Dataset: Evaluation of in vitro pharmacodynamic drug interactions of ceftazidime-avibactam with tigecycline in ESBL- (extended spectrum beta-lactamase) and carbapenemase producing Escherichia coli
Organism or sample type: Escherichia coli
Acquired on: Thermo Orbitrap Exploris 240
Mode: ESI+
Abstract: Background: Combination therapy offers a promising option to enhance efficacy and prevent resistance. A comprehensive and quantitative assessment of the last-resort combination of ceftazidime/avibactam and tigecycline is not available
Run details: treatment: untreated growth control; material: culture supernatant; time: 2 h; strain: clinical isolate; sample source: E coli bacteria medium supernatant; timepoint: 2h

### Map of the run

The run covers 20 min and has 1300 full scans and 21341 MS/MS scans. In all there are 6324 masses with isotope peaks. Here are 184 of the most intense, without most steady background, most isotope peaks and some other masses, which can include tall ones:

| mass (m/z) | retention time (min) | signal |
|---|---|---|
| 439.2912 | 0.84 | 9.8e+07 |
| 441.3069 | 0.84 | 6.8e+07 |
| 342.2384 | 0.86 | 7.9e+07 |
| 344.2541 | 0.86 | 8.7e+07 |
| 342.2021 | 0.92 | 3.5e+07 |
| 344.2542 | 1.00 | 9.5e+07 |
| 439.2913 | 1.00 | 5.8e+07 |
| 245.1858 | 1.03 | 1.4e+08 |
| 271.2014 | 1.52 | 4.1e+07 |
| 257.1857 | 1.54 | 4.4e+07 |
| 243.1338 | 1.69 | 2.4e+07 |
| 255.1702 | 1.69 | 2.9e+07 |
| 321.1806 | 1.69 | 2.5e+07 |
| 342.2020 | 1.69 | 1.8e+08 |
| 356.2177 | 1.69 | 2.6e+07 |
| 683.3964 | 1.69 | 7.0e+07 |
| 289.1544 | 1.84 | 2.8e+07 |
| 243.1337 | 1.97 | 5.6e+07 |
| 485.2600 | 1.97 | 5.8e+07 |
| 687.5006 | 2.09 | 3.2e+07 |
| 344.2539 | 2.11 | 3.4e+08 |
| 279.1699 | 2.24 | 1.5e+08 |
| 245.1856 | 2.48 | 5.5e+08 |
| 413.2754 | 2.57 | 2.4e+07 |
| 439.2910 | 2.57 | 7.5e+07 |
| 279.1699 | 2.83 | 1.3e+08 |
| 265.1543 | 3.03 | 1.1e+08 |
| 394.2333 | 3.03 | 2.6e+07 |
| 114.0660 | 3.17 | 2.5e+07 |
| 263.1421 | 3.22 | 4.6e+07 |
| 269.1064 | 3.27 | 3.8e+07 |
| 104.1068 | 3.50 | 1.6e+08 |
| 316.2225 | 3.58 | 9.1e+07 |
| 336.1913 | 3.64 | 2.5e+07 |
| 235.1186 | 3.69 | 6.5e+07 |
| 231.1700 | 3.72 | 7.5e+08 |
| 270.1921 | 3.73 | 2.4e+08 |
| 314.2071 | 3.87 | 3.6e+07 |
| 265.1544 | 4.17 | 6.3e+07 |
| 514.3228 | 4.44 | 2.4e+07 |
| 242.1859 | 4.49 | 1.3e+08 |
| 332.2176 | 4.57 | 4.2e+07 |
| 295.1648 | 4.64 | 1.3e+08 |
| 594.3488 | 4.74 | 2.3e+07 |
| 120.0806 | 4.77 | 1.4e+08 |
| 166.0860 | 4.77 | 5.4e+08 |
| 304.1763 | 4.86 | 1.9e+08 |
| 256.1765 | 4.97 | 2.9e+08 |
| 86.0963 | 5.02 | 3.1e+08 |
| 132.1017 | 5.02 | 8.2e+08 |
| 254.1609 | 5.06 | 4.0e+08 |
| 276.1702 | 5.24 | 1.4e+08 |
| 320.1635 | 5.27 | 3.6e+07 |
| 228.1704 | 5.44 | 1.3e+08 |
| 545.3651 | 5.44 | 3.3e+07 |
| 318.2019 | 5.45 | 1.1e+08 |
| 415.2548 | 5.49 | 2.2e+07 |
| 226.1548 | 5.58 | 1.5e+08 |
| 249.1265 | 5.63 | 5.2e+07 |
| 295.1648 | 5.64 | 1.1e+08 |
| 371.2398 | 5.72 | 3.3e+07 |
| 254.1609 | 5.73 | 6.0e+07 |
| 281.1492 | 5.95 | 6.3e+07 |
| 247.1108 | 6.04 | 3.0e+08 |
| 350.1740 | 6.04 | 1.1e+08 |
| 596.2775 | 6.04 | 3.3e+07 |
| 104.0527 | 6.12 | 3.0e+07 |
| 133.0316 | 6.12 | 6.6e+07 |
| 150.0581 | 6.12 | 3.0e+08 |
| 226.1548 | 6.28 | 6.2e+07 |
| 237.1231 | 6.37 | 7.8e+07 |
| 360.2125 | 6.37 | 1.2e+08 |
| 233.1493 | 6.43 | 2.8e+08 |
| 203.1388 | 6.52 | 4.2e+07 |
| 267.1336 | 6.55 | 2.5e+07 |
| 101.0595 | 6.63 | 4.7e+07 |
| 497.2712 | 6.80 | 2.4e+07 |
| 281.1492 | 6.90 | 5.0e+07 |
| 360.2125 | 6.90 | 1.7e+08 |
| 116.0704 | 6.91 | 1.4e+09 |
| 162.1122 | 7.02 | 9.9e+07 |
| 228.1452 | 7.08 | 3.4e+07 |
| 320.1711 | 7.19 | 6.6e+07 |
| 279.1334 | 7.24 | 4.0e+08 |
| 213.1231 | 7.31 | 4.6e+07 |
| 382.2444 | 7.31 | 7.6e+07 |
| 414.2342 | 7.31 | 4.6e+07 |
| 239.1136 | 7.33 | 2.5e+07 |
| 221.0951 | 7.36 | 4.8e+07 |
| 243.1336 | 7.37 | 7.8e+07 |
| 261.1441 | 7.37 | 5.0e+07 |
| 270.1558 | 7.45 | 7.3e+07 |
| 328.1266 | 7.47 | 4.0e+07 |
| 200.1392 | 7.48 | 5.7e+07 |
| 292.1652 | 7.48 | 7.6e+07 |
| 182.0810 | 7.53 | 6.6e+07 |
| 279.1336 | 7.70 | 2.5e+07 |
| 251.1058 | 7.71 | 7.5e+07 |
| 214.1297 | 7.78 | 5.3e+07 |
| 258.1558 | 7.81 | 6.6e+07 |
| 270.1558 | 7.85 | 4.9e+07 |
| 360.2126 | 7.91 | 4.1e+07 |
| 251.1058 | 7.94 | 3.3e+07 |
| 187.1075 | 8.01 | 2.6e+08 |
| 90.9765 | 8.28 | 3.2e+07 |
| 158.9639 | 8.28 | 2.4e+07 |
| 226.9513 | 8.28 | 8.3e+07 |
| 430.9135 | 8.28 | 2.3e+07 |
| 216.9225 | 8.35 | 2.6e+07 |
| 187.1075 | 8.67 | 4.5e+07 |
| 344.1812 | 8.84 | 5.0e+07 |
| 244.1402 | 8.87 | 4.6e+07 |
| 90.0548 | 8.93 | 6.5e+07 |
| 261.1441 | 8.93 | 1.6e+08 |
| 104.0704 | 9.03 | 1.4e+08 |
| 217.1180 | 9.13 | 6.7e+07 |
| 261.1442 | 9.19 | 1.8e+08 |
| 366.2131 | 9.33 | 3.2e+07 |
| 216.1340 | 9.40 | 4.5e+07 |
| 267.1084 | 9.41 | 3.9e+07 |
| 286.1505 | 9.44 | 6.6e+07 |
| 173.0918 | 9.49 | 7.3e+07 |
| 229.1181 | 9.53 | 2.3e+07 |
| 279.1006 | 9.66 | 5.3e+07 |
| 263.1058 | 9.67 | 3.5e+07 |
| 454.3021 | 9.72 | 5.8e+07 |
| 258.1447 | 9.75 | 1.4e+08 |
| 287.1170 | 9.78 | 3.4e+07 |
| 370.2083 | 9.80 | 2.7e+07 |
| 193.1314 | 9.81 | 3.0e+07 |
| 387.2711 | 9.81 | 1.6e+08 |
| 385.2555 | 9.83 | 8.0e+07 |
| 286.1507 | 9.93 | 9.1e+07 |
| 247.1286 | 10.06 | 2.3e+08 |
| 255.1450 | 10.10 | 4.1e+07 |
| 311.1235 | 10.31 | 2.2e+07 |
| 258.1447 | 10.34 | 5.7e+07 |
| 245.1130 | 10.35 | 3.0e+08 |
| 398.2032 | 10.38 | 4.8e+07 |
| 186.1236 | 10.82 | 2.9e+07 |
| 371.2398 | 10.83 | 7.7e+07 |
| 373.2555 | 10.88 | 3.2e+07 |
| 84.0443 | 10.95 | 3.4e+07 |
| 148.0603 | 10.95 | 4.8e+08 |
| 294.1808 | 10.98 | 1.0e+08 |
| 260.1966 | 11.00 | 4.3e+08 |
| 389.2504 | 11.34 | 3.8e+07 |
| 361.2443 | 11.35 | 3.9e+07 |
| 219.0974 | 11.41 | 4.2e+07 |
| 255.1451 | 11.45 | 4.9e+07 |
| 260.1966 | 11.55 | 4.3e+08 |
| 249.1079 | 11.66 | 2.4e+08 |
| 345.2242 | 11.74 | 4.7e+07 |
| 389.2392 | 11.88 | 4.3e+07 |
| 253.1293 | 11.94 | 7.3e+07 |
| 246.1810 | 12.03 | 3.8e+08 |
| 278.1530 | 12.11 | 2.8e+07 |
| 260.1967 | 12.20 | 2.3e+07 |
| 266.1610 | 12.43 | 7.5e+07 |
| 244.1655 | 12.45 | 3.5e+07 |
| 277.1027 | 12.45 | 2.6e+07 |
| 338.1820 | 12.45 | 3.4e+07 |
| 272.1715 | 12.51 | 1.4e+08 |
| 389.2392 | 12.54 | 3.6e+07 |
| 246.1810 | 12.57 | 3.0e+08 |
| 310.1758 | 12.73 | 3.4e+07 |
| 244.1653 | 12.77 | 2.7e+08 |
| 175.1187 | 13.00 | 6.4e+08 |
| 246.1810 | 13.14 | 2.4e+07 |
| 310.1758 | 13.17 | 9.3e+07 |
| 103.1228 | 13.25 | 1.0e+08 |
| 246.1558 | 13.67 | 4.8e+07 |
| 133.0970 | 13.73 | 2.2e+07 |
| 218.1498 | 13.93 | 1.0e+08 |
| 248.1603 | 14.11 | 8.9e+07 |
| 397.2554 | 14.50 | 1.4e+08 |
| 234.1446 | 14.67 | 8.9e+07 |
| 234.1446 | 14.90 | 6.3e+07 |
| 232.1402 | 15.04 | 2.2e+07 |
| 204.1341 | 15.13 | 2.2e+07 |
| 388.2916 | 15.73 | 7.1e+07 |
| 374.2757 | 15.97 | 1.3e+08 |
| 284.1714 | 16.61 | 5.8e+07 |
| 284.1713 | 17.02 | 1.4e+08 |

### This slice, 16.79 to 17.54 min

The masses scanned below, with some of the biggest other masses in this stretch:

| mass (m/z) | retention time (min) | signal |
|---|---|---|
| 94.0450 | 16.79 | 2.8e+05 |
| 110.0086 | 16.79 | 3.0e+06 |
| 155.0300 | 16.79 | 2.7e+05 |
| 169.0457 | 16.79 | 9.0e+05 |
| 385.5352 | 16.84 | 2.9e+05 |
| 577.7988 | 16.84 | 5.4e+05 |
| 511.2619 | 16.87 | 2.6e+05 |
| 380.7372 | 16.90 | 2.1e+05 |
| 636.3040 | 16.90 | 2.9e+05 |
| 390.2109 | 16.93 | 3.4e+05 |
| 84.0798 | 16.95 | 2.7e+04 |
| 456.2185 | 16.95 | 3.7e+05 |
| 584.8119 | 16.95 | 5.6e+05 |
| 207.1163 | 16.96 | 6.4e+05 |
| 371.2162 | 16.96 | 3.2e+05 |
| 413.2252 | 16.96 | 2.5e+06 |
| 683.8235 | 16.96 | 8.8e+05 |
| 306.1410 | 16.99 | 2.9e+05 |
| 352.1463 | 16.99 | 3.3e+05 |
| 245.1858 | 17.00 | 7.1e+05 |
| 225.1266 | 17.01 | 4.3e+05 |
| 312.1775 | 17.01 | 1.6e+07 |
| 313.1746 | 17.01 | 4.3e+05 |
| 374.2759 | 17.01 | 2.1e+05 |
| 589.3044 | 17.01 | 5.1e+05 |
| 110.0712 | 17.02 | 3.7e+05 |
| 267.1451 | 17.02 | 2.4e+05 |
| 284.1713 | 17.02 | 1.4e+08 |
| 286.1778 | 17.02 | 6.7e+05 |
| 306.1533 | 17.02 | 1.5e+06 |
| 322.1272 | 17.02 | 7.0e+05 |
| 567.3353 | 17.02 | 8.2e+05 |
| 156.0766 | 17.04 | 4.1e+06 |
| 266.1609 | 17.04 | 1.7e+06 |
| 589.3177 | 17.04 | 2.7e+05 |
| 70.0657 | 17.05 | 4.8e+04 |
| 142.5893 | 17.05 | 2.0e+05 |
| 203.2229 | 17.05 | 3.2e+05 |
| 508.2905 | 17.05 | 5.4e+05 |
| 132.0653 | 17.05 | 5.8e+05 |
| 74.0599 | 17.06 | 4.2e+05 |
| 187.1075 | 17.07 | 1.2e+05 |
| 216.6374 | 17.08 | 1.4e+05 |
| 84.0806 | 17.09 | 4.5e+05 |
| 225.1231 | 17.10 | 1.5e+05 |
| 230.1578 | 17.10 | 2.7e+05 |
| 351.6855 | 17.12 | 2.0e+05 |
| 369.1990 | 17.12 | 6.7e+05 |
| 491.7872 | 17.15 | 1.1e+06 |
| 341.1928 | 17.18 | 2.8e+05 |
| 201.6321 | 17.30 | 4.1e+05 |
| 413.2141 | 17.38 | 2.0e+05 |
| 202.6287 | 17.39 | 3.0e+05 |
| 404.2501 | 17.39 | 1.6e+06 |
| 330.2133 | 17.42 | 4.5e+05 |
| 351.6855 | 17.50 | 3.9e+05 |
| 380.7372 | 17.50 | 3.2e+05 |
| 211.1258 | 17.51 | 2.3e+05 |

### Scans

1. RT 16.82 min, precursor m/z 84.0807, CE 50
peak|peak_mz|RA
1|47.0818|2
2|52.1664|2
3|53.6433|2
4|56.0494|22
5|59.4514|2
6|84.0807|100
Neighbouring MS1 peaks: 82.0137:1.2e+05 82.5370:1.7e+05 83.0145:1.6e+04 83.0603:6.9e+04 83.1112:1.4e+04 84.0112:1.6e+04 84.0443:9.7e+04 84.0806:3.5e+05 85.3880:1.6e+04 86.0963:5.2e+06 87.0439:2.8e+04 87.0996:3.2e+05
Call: Likely formula C5H9N ([M+H]+, ion C5H10N+). This scan alone may not settle the call.
Candidates for C5H9N [M+H]+, with the chance of each: Pentanenitrile, CCCCC#N (14%) | 2-Methylbutyronitrile, CCC(C)C#N (6%) | none of these (80%)
Assigned peaks: 84.0807 C5H10N+ precursor | 56.0494 C3H6N+

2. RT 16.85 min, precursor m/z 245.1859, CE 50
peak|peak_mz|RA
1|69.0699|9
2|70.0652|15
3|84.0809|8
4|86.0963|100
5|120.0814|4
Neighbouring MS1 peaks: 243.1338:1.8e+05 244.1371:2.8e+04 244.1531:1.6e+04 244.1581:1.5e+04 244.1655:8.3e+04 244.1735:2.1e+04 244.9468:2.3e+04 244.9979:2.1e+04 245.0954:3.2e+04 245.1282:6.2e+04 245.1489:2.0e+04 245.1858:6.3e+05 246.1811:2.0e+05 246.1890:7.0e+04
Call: Tentatively H-Leu-Ile-OH, CCC(C)C(NC(=O)C(N)CC(C)C)C(=O)O or a related isomer (C12H24N2O3, [M+H]+). Likely class: Carboxylic acids and derivatives.
Assigned peaks: 120.0814 C8H10N+ | 86.0963 C5H12N+ | 84.0809 C5H10N+ | 70.0652 C4H8N+ | 69.0699 C5H9+

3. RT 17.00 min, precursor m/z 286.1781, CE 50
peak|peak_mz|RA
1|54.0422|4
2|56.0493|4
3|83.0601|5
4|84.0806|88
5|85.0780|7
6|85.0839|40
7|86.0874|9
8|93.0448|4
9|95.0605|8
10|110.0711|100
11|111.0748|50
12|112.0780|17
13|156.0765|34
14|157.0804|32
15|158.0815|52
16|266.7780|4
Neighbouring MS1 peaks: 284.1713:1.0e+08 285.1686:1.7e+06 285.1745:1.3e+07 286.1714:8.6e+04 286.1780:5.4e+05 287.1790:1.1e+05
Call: Likely formula C12H21N5O3 ([M+H]+, ion C12H22N5O3+). Likely class: Carboxylic acids and derivatives. What was isolated is the M+2 isotope of that ion.

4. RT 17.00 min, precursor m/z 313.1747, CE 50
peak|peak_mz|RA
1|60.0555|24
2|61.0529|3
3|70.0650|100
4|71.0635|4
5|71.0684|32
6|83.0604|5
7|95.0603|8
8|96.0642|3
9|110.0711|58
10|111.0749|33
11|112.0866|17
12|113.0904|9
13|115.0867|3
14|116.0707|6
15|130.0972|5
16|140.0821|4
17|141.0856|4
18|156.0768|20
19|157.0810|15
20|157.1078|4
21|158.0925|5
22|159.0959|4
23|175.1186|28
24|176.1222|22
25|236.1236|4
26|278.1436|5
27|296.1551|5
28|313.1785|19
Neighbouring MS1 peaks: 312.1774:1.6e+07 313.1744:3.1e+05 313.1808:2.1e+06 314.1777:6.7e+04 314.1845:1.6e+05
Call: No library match. No confident formula. Small ions: 130.0972 C5H12N3O+, 116.0707 C5H10NO2+, 112.0866 C5H10N3+, 110.0711 C5H8N3+, 95.0603 C5H7N2+, 83.0604 C4H7N2+, 70.0650 C4H8N+. The spectrum may be mixed.

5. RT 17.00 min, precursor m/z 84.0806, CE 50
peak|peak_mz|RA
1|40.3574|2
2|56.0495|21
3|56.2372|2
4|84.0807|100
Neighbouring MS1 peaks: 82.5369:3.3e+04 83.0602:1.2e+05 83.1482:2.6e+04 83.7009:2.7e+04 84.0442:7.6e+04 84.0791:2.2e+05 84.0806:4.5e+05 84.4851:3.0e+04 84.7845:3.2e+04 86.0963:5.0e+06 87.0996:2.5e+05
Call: Likely formula C5H9N ([M+H]+, ion C5H10N+). This scan alone may not settle the call.
Candidates for C5H9N [M+H]+, with the chance of each: 2-Methylbutyronitrile, CCC(C)C#N (17%) | 1-methyl-1-azaspiro[2.2]pentane, CN1CC12CC2 (3%) | none of these (80%)
Assigned peaks: 84.0807 C5H10N+ precursor | 56.0495 C3H6N+

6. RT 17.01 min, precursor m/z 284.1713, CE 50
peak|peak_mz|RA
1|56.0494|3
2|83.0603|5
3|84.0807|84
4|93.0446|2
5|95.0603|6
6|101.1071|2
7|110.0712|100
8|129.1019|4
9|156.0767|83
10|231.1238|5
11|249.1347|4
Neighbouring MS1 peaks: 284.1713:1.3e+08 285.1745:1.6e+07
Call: [M+H]+ of C12H21N5O3; probably lysylhistidine, NCCCCC(N)C(=O)NC(Cc1cnc[nH]1)C(=O)O or a near isomer. Likely class: Carboxylic acids and derivatives.
Assigned peaks: 231.1238 C12H15N4O+ | 156.0767 C6H10N3O2+ | 129.1019 C6H13N2O+ | 110.0712 C5H8N3+ | 95.0603 C5H7N2+ | 84.0807 C5H10N+ | 83.0603 C4H7N2+

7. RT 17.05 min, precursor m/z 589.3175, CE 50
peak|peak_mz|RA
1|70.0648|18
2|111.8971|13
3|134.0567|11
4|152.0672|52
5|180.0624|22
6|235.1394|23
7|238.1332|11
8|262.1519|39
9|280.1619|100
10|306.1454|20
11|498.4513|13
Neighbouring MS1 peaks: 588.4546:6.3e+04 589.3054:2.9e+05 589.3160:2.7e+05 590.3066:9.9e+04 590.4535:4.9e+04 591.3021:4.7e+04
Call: Comes out with scan 6, and together they fit one molecule, C12H21N5O3, as [M+H]+ there and [2M+Na]+ here. So this ion is probably C24H42N10NaO6+.
Assigned peaks: 238.1332 C15H16N3+ | 70.0648 C4H8N+

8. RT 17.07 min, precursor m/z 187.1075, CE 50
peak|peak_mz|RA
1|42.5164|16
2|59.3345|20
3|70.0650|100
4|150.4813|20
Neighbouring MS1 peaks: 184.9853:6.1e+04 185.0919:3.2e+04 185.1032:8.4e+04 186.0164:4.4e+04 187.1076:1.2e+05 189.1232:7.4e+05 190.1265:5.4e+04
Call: Likely formula C8H14N2O3 ([M+H]+, ion C8H15N2O3+). Likely class: Carboxylic acids and derivatives. This scan alone may not settle the call.
Candidates for C8H14N2O3 [M+H]+, with the chance of each: Alanyl-proline, CC(N)C(=O)N1CCCC1C(=O)O (31%) | Methyl prolylglycinate, COC(=O)CNC(=O)C1CCCN1 (4%) | none of these (65%)
Assigned peaks: 70.0650 C4H8N+

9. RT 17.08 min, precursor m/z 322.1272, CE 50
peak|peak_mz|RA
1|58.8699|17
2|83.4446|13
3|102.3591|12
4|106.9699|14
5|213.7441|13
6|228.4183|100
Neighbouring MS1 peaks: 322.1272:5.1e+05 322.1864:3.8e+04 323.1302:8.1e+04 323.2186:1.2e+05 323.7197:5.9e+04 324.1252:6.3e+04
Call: Appears at about the same time as scan 6, and the two masses fit one molecule, C12H21N5O3, as [M+H]+ there and [M+K]+ here. The ion is then C12H21KN5O3+.

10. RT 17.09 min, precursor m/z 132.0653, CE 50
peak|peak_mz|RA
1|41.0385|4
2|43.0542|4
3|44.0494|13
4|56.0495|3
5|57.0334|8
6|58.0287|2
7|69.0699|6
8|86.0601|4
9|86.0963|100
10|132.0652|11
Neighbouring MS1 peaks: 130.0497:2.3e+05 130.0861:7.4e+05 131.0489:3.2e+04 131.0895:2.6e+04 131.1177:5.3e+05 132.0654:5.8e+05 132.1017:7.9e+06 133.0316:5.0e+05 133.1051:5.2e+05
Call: Ion formula C5H10NO3+; adduct and structure open. Some main peaks are unassigned, so the spectrum may be mixed. The spectrum may be mixed.

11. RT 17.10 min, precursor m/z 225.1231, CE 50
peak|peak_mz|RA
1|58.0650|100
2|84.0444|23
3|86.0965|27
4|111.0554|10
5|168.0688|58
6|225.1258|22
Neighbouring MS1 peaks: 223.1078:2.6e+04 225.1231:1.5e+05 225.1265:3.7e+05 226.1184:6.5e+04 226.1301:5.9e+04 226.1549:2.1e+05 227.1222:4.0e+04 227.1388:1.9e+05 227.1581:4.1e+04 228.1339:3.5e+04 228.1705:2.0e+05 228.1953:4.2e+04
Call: Ion formula C11H17N2O3+; adduct and structure open. This scan alone may not settle the call. The spectrum may be mixed.
Assigned peaks: 225.1258 C11H17N2O3+ precursor | 111.0554 C5H7N2O+ | 86.0965 C5H12N+ | 84.0444 C4H6NO+ | 58.0650 C3H8N+

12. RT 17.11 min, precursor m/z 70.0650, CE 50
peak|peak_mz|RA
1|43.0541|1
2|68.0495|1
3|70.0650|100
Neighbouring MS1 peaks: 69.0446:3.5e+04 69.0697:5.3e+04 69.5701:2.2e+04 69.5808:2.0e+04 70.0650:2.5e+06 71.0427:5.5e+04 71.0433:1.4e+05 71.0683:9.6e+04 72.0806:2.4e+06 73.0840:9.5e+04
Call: Ion formula C4H8N+; adduct and structure open. May be an in-source fragment.
Assigned peaks: 70.0650 C4H8N+ precursor | 43.0541 C3H7+

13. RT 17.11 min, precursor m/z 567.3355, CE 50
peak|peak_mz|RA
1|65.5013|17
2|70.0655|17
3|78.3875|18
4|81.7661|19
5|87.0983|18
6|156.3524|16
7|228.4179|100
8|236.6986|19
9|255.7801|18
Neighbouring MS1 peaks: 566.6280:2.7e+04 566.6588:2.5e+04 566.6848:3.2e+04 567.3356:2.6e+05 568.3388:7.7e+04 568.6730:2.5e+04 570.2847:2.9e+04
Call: Best ion formula, uncertain: C24H43N10O6+. This ion alone may not settle the call. Some main peaks are unassigned, so the spectrum may be mixed.

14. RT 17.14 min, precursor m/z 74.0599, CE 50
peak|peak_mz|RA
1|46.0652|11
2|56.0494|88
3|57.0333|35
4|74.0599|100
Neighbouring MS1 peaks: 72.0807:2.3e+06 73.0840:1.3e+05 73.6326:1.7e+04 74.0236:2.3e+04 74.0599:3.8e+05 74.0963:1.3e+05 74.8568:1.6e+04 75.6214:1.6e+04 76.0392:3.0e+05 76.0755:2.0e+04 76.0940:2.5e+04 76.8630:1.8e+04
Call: Ion formula C3H8NO+; adduct and structure open. May be an in-source fragment.
Assigned peaks: 74.0599 C3H8NO+ precursor | 57.0333 C3H5O+ | 56.0494 C3H6N+ | 46.0652 C2H8N+

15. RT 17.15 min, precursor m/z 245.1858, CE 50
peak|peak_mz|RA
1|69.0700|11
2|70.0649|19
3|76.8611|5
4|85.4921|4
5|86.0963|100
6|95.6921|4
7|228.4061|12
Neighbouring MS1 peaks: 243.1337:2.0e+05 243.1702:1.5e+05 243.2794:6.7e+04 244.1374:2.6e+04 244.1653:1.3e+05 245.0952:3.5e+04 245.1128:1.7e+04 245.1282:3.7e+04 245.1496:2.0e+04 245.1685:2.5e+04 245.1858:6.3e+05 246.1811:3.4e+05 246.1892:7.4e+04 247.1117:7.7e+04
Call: Tentatively H-Leu-Ile-OH, CCC(C)C(NC(=O)C(N)CC(C)C)C(=O)O or a related isomer (C12H24N2O3, [M+H]+). Likely class: Carboxylic acids and derivatives.
Assigned peaks: 86.0963 C5H12N+ | 70.0649 C4H8N+ | 69.0700 C5H9+

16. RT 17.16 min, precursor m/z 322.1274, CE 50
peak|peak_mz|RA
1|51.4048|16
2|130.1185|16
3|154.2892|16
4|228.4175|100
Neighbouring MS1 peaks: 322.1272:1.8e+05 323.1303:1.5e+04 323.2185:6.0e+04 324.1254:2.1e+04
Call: Elutes with scan 6, and the two masses fit one molecule, C12H21N5O3, as [M+H]+ there and [M+K]+ here. So this ion is probably C12H21KN5O3+.

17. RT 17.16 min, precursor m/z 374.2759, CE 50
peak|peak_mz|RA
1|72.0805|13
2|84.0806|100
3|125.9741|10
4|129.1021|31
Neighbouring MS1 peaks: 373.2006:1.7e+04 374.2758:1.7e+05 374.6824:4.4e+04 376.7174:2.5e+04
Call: Tentatively lysylvalyllysine, CC(C)C(NC(=O)C(N)CCCCN)C(=O)NC(CCCCN)C(=O)O or a related isomer (C17H35N5O4, [M+H]+). Likely class: Polypeptides.
Assigned peaks: 129.1021 C6H13N2O+ | 84.0806 C5H10N+ | 72.0805 C4H10N+

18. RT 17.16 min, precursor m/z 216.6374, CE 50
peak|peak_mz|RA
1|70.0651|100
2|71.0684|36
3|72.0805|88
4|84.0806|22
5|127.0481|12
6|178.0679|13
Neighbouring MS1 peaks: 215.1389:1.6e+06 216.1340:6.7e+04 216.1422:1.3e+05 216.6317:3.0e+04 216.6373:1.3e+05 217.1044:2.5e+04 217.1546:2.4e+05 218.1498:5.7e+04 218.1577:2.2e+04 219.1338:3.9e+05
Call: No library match. No confident formula. The spectrum may be mixed.

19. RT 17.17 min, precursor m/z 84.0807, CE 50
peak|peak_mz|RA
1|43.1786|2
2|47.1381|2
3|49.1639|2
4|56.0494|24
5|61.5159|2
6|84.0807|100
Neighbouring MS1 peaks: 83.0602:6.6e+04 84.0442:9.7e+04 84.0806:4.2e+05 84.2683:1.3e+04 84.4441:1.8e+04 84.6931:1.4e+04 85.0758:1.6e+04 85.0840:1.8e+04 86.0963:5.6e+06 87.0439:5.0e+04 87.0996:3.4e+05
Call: Likely formula C5H9N ([M+H]+, ion C5H10N+). This scan alone may not settle the call.
Candidates, with the chance of each: Pentanenitrile, CCCCC#N as [M+H]+ (17%) | Prolinol, OCC1CCCN1 as [M+H-H2O]+ (3%) | none of these (80%)
Assigned peaks: 84.0807 C5H10N+ precursor | 56.0494 C3H6N+

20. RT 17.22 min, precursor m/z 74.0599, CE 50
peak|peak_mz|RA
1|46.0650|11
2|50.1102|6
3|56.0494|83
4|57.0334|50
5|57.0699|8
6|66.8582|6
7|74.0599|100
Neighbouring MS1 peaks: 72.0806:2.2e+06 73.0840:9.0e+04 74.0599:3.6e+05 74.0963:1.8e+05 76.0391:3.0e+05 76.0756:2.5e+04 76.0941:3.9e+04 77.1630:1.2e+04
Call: Ion formula C3H8NO+; adduct and structure open. May be an in-source fragment.
Assigned peaks: 74.0599 C3H8NO+ precursor | 57.0334 C3H5O+ | 56.0494 C3H6N+ | 46.0650 C2H8N+

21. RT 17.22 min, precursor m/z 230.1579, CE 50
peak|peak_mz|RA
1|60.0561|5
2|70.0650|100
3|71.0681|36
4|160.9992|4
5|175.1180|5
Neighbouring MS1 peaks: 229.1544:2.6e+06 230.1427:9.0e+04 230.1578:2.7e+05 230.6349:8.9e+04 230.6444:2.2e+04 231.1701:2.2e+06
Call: Ion formula C11H21N2O3+; adduct and structure open. Likely class: Carboxylic acids and derivatives. What was isolated is the M+1 isotope of that ion.

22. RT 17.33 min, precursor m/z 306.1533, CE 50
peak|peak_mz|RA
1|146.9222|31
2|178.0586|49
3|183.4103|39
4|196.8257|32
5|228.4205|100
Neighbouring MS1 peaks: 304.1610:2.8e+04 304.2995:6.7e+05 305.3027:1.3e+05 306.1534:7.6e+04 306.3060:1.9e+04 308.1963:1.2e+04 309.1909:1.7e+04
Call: This mass peaks at the same time as that of scan 6, and together they fit one molecule, C12H21N5O3, as [M+H]+ there and [M+Na]+ here. The ion is then C12H21N5NaO3+.

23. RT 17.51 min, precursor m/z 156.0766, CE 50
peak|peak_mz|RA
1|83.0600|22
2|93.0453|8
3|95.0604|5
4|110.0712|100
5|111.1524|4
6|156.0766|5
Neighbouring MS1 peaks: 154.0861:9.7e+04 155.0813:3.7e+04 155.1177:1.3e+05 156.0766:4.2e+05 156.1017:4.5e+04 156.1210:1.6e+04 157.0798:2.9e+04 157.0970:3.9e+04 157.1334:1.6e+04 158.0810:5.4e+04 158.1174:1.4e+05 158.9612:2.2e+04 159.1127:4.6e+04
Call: This mass peaks at the same time as that of scan 6, which has this ion among its fragments, so it may be a piece broken off in the ion source. Going by this scan only: Ion formula C6H10N3O2+; adduct and structure open. Likely class: Carboxylic acids and derivatives.
Assigned peaks: 156.0766 C6H10N3O2+ precursor | 110.0712 C5H8N3+ | 95.0604 C5H7N2+ | 93.0453 C5H5N2+ | 83.0600 C4H7N2+

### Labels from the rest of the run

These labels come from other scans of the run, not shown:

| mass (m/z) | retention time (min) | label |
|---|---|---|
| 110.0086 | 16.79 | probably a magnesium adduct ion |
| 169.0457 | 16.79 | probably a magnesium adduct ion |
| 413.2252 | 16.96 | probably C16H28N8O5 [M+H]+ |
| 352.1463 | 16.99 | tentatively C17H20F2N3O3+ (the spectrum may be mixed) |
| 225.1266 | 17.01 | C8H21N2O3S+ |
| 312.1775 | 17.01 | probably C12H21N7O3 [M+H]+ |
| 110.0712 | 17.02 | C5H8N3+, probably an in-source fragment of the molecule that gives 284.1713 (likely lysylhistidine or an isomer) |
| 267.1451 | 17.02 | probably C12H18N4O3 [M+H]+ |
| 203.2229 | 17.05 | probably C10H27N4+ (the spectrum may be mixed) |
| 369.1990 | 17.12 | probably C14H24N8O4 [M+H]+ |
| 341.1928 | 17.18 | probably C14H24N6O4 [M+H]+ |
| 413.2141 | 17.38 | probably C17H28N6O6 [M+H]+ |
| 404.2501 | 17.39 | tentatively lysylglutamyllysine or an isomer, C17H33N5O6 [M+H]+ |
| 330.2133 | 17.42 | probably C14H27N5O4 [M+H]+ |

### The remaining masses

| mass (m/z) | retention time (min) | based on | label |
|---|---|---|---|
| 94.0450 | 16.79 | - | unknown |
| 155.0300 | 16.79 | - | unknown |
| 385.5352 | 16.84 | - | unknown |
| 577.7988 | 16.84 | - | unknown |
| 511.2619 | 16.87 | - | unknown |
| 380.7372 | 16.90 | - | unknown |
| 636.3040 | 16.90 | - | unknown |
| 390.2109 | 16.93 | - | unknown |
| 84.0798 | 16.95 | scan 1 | probably C5H9N [M+H]+ |
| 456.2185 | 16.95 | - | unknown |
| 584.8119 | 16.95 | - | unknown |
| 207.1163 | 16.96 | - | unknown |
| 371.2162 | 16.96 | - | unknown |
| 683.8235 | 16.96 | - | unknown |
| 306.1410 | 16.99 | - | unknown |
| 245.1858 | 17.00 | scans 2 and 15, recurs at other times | tentatively H-Leu-Ile-OH or an isomer, C12H24N2O3 [M+H]+ (perhaps background, or a peak's tail) |
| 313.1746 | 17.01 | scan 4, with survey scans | probably an isotope peak of 312.1775 |
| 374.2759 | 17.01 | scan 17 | tentatively lysylvalyllysine or an isomer, C17H35N5O4 [M+H]+ |
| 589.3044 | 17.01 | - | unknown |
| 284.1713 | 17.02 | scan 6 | likely lysylhistidine or an isomer, C12H21N5O3 [M+H]+ |
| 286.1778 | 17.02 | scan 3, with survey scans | probably an isotope peak of 284.1713 |
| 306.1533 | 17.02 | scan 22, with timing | probably [M+Na]+ of the molecule that gives 284.1713 (likely lysylhistidine or an isomer) |
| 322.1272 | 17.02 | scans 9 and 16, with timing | probably [M+K]+ of the molecule that gives 284.1713 (likely lysylhistidine or an isomer) |
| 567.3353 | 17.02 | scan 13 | tentatively C24H43N10O6+ (the spectrum may be mixed) |
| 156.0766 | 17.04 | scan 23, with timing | C6H10N3O2+, probably an in-source fragment of the molecule that gives 284.1713 (likely lysylhistidine or an isomer) |
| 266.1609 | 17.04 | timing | probably [M+H-H2O]+ of the molecule that gives 284.1713 (likely lysylhistidine or an isomer) |
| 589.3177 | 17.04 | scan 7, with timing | probably [2M+Na]+ of the molecule that gives 284.1713 (likely lysylhistidine or an isomer) |
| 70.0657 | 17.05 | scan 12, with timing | C4H8N+, probably an in-source fragment of the molecule that gives 567.3353 (tentatively C24H43N10O6+) |
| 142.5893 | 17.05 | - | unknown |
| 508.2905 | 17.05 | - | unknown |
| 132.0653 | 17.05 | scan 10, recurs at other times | probably C5H10NO3+ (the spectrum may be mixed) (perhaps background, or a peak's tail) |
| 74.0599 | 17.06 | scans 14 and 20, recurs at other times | C3H8NO+ (perhaps background, or a peak's tail) |
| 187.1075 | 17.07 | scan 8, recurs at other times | probably C8H14N2O3 [M+H]+ (perhaps background, or a peak's tail) |
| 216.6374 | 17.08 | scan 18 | unknown |
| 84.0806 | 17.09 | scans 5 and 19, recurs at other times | probably C5H9N [M+H]+ (perhaps background, or a peak's tail) |
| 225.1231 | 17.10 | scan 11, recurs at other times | probably C11H17N2O3+ (the spectrum may be mixed) (perhaps background, or a peak's tail) |
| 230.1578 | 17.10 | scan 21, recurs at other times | perhaps an isotope peak of C11H21N2O3+ (perhaps background, or a peak's tail) |
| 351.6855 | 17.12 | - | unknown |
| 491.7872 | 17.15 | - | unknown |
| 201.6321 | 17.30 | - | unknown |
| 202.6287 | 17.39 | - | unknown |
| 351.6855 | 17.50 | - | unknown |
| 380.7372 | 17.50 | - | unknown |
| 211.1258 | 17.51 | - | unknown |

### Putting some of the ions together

- At 17.02 min, 7 masses probably come from one molecule, likely lysylhistidine or an isomer (C12H21N5O3): 284.1713 [M+H]+, 306.1533 [M+Na]+, 322.1272 [M+K]+, 266.1609 [M+H-H2O]+, 589.3177 [2M+Na]+, 110.0712 fragment and 156.0766 fragment.